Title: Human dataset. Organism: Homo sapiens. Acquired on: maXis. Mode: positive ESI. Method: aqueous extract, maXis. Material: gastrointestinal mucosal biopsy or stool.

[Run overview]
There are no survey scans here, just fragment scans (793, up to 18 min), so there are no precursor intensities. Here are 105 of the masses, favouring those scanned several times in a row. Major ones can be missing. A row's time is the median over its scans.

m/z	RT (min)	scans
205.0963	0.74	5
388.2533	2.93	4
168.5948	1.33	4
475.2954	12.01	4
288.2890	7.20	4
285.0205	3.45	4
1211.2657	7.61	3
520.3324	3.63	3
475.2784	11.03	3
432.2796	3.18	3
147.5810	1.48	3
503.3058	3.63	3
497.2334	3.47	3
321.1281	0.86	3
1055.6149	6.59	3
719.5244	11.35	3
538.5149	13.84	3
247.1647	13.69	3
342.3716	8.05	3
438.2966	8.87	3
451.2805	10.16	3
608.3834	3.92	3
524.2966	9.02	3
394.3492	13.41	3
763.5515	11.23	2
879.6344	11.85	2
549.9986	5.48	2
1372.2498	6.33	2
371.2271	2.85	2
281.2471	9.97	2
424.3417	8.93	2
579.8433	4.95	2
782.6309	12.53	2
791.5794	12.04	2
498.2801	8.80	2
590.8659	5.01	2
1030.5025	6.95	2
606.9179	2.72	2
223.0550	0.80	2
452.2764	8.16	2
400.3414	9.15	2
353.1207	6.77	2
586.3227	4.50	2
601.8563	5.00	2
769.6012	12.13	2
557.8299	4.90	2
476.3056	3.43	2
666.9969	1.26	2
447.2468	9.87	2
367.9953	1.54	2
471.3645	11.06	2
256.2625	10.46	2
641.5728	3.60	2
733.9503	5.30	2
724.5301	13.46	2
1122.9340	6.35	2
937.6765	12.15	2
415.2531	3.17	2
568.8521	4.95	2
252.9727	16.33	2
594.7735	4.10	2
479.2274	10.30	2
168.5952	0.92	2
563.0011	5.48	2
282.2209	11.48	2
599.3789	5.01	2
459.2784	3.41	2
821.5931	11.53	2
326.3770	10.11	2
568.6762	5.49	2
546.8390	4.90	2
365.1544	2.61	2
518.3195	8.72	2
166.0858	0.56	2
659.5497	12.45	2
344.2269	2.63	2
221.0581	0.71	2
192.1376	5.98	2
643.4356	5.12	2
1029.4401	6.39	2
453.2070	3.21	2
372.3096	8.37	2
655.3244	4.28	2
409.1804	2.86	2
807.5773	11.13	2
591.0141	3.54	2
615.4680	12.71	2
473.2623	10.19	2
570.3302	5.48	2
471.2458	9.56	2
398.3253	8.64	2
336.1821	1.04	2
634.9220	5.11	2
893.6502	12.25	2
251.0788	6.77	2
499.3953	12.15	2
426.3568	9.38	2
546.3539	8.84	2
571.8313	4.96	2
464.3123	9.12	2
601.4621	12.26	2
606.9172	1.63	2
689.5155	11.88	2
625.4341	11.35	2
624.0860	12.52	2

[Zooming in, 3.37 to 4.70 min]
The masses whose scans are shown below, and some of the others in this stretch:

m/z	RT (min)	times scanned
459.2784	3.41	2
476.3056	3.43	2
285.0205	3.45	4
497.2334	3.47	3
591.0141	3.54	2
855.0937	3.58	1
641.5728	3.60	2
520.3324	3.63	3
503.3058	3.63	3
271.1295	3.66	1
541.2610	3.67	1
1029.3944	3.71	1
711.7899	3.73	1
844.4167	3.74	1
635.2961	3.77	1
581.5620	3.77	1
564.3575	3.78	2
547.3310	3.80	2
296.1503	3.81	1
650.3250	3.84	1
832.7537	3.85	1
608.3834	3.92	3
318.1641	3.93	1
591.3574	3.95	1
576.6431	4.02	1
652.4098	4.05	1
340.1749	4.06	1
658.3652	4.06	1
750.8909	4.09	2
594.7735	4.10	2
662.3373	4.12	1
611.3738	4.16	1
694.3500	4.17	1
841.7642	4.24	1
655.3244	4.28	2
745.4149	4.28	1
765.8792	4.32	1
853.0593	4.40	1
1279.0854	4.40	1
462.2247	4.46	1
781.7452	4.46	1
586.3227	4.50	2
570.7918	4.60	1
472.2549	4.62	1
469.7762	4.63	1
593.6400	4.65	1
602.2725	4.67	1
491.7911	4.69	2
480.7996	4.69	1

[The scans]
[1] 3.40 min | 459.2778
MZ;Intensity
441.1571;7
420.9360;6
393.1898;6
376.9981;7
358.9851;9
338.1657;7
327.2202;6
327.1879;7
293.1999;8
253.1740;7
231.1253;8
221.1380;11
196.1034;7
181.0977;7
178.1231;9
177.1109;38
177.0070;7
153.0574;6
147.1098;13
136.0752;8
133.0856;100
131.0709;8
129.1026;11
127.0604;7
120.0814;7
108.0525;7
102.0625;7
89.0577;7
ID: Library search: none. Formula: undetermined. By mass alone: 129.1026 C6H13N2O+, 120.0814 C8H10N+.

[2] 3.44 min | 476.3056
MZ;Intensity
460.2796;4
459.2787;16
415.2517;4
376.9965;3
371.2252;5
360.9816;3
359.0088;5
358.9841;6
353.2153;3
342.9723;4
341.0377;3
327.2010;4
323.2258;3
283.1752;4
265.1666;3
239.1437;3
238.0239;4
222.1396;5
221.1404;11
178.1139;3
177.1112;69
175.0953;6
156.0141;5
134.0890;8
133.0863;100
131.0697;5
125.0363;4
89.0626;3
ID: [M+NH4]+ of C20H42O11, probably decaethylene glycol, OCCOCCOCCOCCOCCOCCOCCOCCOCCOCCO. Confidence 0.73.
Peak assignments: 131.0697 C6H11O3+ | 133.0863 C6H13O3+ from *CCOCCOCCO | 156.0141 C2H6NO7+ | 175.0953 C8H15O4+ | 177.1112 C8H17O4+ from *CCOCCOCCOCCO | 283.1752 C12H27O7+ from *OCCOCCOCCOCCOCCOCCO | 371.2252 C16H35O9+ from *OCCOCCOCCOCCOCCOCCOCCOCCO | 459.2787 C20H43O11+
Candidates for C20H42O11 [M+NH4]+, with the chance of each: decaethylene glycol, OCCOCCOCCOCCOCCOCCOCCOCCOCCOCCO (0.73) | not listed (0.27)

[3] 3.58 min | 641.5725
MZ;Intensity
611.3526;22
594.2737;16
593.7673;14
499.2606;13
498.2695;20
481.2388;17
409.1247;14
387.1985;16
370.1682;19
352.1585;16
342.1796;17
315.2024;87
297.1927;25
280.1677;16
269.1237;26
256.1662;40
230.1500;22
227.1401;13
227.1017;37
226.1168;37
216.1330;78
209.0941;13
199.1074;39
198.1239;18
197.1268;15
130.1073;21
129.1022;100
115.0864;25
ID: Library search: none. Formula: undetermined. By mass alone: 115.0864 C5H11N2O+.

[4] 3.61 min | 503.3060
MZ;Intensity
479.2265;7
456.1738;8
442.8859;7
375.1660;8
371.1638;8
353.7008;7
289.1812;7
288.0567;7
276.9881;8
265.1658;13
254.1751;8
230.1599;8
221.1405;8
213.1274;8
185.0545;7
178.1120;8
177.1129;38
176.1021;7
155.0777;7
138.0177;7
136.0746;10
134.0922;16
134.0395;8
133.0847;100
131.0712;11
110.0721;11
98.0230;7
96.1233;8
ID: [M+H]+ of C22H46O12, probably undecaethylene glycol, OCCOCCOCCOCCOCCOCCOCCOCCOCCOCCOCCO. Confidence 0.78. Class: Organooxygen compounds.
Peak assignments: 131.0712 C6H11O3+ | 133.0847 C6H13O3+ from *CCOCCOCCO | 177.1129 C8H17O4+ from *CCOCCOCCOCCO | 213.1274 C15H17O+ | 265.1658 C12H25O6+ from *CCOCCOCCOCCOCCOCCO
Candidates for C22H46O12 [M+H]+, with the chance of each: undecaethylene glycol, OCCOCCOCCOCCOCCOCCOCCOCCOCCOCCOCCO (0.78) | not listed (0.22)

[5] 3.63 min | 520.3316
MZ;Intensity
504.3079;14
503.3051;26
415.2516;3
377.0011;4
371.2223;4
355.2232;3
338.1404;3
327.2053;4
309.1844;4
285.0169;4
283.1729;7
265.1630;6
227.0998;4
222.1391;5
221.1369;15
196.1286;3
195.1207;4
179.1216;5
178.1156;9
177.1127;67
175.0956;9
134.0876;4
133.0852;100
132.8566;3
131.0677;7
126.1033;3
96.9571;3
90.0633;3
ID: Comes out with scan 4, and the two masses fit one molecule, C22H46O12, as [M+H]+ there and [M+NH4]+ here. [M+NH4]+ of C22H46O12; best candidate, uncertain: undecaethylene glycol, OCCOCCOCCOCCOCCOCCOCCOCCOCCOCCOCCO. Confidence 0.67.
Peak assignments: 133.0852 C6H13O3+ | 175.0956 C8H15O4+ | 177.1127 C8H17O4+ | 221.1369 C10H21O5+ | 265.1630 C12H25O6+ | 283.1729 C12H27O7+ | 503.3051 C22H47O12+
Candidates for C22H46O12 [M+NH4]+, with the chance of each: undecaethylene glycol, OCCOCCOCCOCCOCCOCCOCCOCCOCCOCCOCCO (0.67) | not listed (0.33)

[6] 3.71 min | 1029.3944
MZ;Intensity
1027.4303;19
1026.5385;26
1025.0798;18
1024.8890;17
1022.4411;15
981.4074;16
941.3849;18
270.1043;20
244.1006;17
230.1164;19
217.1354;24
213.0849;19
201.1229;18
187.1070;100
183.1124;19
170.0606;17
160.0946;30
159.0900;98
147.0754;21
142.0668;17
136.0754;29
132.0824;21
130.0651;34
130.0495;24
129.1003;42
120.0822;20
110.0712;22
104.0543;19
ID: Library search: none. Formula: undetermined. By mass alone: 147.0754 C5H11N2O3+, 130.0651 C9H8N+, 130.0495 C5H8NO3+. Possible markers: 130.0651 (indole methylene).

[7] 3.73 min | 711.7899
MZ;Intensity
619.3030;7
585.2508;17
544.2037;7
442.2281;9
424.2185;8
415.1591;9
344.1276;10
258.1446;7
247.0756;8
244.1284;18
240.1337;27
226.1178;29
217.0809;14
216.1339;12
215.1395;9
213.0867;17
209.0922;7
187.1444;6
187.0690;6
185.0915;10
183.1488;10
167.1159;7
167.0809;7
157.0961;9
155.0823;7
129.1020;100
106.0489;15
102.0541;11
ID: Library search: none. Formula: undetermined. By mass alone: 106.0489 C3H8NO3+, 102.0541 C4H8NO2+.

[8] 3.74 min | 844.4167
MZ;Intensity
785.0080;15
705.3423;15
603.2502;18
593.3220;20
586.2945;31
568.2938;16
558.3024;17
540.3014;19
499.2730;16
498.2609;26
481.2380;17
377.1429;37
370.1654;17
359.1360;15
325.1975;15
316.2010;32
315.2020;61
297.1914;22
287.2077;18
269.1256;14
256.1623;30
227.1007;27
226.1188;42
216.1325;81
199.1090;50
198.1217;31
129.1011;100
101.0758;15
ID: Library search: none. Formula: undetermined.

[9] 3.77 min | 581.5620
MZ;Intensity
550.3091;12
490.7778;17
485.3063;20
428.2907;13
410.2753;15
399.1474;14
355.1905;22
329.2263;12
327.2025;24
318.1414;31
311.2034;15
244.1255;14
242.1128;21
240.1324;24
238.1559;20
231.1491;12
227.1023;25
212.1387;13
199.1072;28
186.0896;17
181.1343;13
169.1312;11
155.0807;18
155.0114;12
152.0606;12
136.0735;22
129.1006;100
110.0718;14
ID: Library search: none. Tentative formulas, best first: C36H73N2O3+, score 0.13.

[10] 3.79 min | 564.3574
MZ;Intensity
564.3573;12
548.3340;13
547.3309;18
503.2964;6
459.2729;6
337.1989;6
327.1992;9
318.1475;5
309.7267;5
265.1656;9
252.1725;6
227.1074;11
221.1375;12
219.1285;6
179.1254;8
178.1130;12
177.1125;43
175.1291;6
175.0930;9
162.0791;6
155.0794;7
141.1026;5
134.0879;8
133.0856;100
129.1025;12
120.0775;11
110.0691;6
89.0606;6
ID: [M+NH4]+ of C24H50O13, probably dodecaethylene glycol, OCCOCCOCCOCCOCCOCCOCCOCCOCCOCCOCCOCCO. Confidence 0.81.
Peak assignments: 89.0606 C4H9O2+ from *CCOCCO | 133.0856 C6H13O3+ from *CCOCCOCCO | 177.1125 C8H17O4+ from *CCOCCOCCOCCO | 221.1375 C10H21O5+ from *CCOCCOCCOCCOCCO | 227.1074 C15H15O2+ | 252.1725 C18H22N+ | 265.1656 C12H25O6+ from *CCOCCOCCOCCOCCOCCO | 327.1992 C14H31O8+ from *OCCOCCOCCOCCOCCOCCOCCO | 547.3309 C24H51O13+ | 564.3573 C24H54NO13+ precursor
Candidates for C24H50O13 [M+NH4]+, with the chance of each: dodecaethylene glycol, OCCOCCOCCOCCOCCOCCOCCOCCOCCOCCOCCOCCO (0.81) | COC(COCCOCCOCCOCCOCCOCCOCCOCCOCCOCCO)OC (0.05) | OCCOCCOCCOCCOCCOCCCCOCCOCCOCCOCCOCCOO (0.04) | not listed (0.10)

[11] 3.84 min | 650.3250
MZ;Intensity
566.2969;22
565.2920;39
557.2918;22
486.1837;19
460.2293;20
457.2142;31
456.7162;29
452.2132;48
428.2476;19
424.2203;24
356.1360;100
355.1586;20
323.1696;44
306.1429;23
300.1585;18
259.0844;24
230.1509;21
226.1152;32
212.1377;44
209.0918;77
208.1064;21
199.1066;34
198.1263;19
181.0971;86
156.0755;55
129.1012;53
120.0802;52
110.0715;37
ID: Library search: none. Formula: undetermined. By mass alone: 120.0802 C8H10N+. Possible markers: 120.0802 (phenylalanine immonium).

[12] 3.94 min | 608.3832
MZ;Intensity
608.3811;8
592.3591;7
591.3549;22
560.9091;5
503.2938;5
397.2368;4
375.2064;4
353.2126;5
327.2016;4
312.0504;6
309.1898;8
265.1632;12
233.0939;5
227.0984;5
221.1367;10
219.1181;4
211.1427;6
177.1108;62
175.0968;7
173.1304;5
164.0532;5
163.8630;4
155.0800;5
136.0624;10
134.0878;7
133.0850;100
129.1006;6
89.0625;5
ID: [M+NH4]+ of C26H54O14, probably HO-PEG13-OH, OCCOCCOCCOCCOCCOCCOCCOCCOCCOCCOCCOCCOCCO. Confidence 0.71.
Peak assignments: 133.0850 C6H13O3+ from *CCOCCOCCO | 175.0968 C8H15O4+ | 177.1108 C8H17O4+ from *CCOCCOCCOCCO | 219.1181 C17H15+ | 221.1367 C10H21O5+ from *CCOCCOCCOCCOCCO | 233.0939 C17H13O+ | 265.1632 C12H25O6+ from *CCOCCOCCOCCOCCOCCO | 309.1898 C14H29O7+ from *CCOCCOCCOCCOCCOCCOCCO | 327.2016 C14H31O8+ from *OCCOCCOCCOCCOCCOCCOCCO | 591.3549 C26H55O14+ | 608.3811 C26H58NO14+ precursor
Candidates for C26H54O14 [M+NH4]+, with the chance of each: HO-PEG13-OH, OCCOCCOCCOCCOCCOCCOCCOCCOCCOCCOCCOCCOCCO (0.71) | not listed (0.29)

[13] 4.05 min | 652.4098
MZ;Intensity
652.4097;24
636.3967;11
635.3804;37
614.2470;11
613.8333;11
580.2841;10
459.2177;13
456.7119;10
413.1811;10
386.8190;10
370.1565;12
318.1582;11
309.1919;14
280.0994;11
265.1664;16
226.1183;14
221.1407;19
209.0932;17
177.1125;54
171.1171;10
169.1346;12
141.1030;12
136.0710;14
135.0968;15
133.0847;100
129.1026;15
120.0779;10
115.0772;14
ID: [M+NH4]+ of C28H58O15; best candidate, uncertain: HO-PEG14-OH, OCCOCCOCCOCCOCCOCCOCCOCCOCCOCCOCCOCCOCCOCCO. Confidence 0.51. Class: Organooxygen compounds. A better scan would help confirm this.
Peak assignments: 133.0847 C6H13O3+ | 171.1171 C13H15+ | 177.1125 C8H17O4+ | 309.1919 C14H29O7+ | 635.3804 C28H59O15+ | 652.4097 C28H62NO15+ precursor
Candidates for C28H58O15 [M+NH4]+, with the chance of each: HO-PEG14-OH, OCCOCCOCCOCCOCCOCCOCCOCCOCCOCCOCCOCCOCCOCCO (0.51) | not listed (0.49)

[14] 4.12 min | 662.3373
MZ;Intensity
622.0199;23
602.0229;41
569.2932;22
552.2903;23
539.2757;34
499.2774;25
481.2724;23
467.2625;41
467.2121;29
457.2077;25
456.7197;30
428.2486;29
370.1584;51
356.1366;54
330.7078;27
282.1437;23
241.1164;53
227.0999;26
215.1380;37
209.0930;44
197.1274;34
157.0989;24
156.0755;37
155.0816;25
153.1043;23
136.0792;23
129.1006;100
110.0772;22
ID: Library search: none. Formula: undetermined.

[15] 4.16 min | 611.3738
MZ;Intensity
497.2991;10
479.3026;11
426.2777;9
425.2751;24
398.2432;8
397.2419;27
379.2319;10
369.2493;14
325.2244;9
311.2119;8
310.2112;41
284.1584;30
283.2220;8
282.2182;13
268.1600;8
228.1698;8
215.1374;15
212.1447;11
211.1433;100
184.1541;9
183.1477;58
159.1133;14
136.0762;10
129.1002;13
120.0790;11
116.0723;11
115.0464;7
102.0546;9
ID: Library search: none. Formula: undetermined. By mass alone: 136.0762 C8H10NO+, 102.0546 C4H8NO2+.

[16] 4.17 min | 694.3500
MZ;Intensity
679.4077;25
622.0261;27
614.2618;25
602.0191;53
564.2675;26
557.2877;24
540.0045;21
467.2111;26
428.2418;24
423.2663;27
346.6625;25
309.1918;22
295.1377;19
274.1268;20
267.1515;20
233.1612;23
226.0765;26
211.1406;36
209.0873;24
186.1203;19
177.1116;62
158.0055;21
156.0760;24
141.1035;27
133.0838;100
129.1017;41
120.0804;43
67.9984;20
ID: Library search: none. Formula: undetermined. By mass alone: 120.0804 C8H10N+. Possible markers: 120.0804 (phenylalanine immonium).

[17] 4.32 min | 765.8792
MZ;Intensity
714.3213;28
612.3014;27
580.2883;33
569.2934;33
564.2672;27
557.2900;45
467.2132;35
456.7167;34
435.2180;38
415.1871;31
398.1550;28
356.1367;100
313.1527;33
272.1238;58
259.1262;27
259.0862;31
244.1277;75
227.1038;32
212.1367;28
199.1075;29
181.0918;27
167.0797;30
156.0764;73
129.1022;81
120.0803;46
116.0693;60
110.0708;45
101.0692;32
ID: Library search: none. Formula: undetermined. By mass alone: 120.0803 C8H10N+, 116.0693 C5H10NO2+. Possible markers: 120.0803 (phenylalanine immonium).

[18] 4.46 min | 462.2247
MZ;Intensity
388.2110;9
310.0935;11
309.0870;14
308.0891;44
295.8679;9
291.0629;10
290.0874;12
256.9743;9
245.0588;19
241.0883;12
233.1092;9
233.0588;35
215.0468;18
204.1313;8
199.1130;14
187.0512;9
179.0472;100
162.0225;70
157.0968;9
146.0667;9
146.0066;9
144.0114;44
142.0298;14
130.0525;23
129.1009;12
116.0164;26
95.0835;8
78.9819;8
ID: C20H36N3O7S+; most likely C20H35N3O7S as [M+H]+. No structure assigned. Confidence 0.97.
Peak assignments: 116.0164 C4H6NOS+ | 129.1009 C6H13N2O+ | 144.0114 C5H6NO2S+ | 157.0968 C7H13N2O2+ | 162.0225 C5H8NO3S+ | 187.0512 C10H7N2O2+ | 233.1092 C13H17N2S+ | 241.0883 C12H17O3S+ | 291.0629 C10H15N2O6S+ | 308.0891 C10H18N3O6S+
Candidates for C20H35N3O7S [M+H]+, with the chance of each: CCCCCCCCCC(=O)NC(CCC(=O)NC(CS)C(=O)NCC(=O)O)C(=O)O (0.26) | not listed (0.74)

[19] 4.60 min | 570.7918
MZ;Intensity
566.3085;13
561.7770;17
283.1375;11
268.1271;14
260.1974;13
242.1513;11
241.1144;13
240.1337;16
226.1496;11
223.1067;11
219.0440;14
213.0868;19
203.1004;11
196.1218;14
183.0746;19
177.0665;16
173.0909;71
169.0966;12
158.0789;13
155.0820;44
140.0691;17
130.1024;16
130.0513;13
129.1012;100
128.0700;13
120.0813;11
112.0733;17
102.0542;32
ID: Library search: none. Formula: undetermined. By mass alone: 120.0813 C8H10N+, 102.0542 C4H8NO2+.

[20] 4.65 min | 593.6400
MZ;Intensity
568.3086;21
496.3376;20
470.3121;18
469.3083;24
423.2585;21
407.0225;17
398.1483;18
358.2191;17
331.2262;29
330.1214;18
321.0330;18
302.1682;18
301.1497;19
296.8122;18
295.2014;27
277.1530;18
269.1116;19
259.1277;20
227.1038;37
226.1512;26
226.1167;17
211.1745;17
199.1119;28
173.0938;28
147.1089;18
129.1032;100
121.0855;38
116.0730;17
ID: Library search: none. Formula: undetermined. By mass alone: 129.1032 C6H13N2O+, 121.0855 C5H13O3+.

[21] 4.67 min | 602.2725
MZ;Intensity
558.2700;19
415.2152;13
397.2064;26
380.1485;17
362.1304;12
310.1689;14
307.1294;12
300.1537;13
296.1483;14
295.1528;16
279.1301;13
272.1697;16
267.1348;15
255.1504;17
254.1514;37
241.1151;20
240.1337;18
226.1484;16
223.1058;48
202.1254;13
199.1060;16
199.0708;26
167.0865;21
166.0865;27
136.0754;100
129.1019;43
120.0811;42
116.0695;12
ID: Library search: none. Formula: undetermined. By mass alone: 120.0811 C8H10N+, 116.0695 C5H10NO2+. Possible markers: 120.0811 (phenylalanine immonium).

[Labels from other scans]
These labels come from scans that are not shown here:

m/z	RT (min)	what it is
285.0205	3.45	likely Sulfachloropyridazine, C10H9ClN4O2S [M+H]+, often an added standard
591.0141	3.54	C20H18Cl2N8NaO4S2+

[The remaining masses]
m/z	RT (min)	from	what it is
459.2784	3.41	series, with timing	probably [M+H]+ of the molecule that gives 476.3056 (likely decaethylene glycol), usually a lab contaminant
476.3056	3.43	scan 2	likely decaethylene glycol, C20H42O11 [M+NH4]+, usually a lab contaminant
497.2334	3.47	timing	probably [M+K]+ of the molecule that gives 476.3056 (likely decaethylene glycol), usually a lab contaminant
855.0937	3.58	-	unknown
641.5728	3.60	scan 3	unknown
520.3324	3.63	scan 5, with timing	probably [M+NH4]+ of the molecule that gives 503.3058 (likely undecaethylene glycol), usually a lab contaminant
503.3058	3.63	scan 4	likely undecaethylene glycol, C22H46O12 [M+H]+, usually a lab contaminant
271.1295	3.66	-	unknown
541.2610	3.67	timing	probably [M+K]+ of the molecule that gives 503.3058 (likely undecaethylene glycol), usually a lab contaminant
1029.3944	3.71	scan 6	unknown
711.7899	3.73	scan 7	unknown
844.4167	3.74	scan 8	unknown
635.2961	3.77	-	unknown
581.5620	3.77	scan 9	unknown
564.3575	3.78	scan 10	likely dodecaethylene glycol, C24H50O13 [M+NH4]+, usually a lab contaminant
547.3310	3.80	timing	probably [M+H]+ of the molecule that gives 564.3575 (likely dodecaethylene glycol), usually a lab contaminant
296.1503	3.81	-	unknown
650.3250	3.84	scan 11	unknown
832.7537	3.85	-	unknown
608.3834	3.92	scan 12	likely HO-PEG13-OH, C26H54O14 [M+NH4]+, usually a lab contaminant
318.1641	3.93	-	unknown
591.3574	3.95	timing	probably [M+H]+ of the molecule that gives 608.3834 (likely HO-PEG13-OH), usually a lab contaminant
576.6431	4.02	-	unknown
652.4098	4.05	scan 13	tentatively HO-PEG14-OH, C28H58O15 [M+NH4]+, usually a lab contaminant
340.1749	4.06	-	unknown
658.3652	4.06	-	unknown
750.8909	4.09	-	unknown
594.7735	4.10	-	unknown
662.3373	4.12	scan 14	unknown
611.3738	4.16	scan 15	unknown
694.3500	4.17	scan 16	unknown
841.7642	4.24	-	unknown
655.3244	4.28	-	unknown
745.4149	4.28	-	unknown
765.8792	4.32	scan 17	unknown
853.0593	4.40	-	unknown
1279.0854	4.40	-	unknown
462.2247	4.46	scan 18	probably C20H35N3O7S [M+H]+
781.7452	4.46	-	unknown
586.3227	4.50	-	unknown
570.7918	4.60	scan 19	unknown
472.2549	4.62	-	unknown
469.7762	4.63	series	probably a PEG-type polymer or detergent, one of a series 44.026 Da apart in neutral mass
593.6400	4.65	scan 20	unknown
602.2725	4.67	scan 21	unknown
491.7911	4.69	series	probably a PEG-type polymer or detergent, one of a series 44.026 Da apart in neutral mass
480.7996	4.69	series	probably a PEG-type polymer or detergent, one of a series 44.026 Da apart in neutral mass

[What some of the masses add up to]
- At 3.43 min, 3 masses probably come from one molecule, likely decaethylene glycol (C20H42O11), usually a lab contaminant: 476.3056 [M+NH4]+, 459.2784 [M+H]+ and 497.2334 [M+K]+.
- At 3.63 min, 3 masses probably come from one molecule, likely undecaethylene glycol (C22H46O12), usually a lab contaminant: 503.3058 [M+H]+, 520.3324 [M+NH4]+ and 541.2610 [M+K]+.
- At 3.78 min, 2 masses probably come from one molecule, likely dodecaethylene glycol (C24H50O13), usually a lab contaminant: 564.3575 [M+NH4]+ and 547.3310 [M+H]+.
- At 3.92 min, 2 masses probably come from one molecule, likely HO-PEG13-OH (C26H54O14), usually a lab contaminant: 608.3834 [M+NH4]+ and 591.3574 [M+H]+.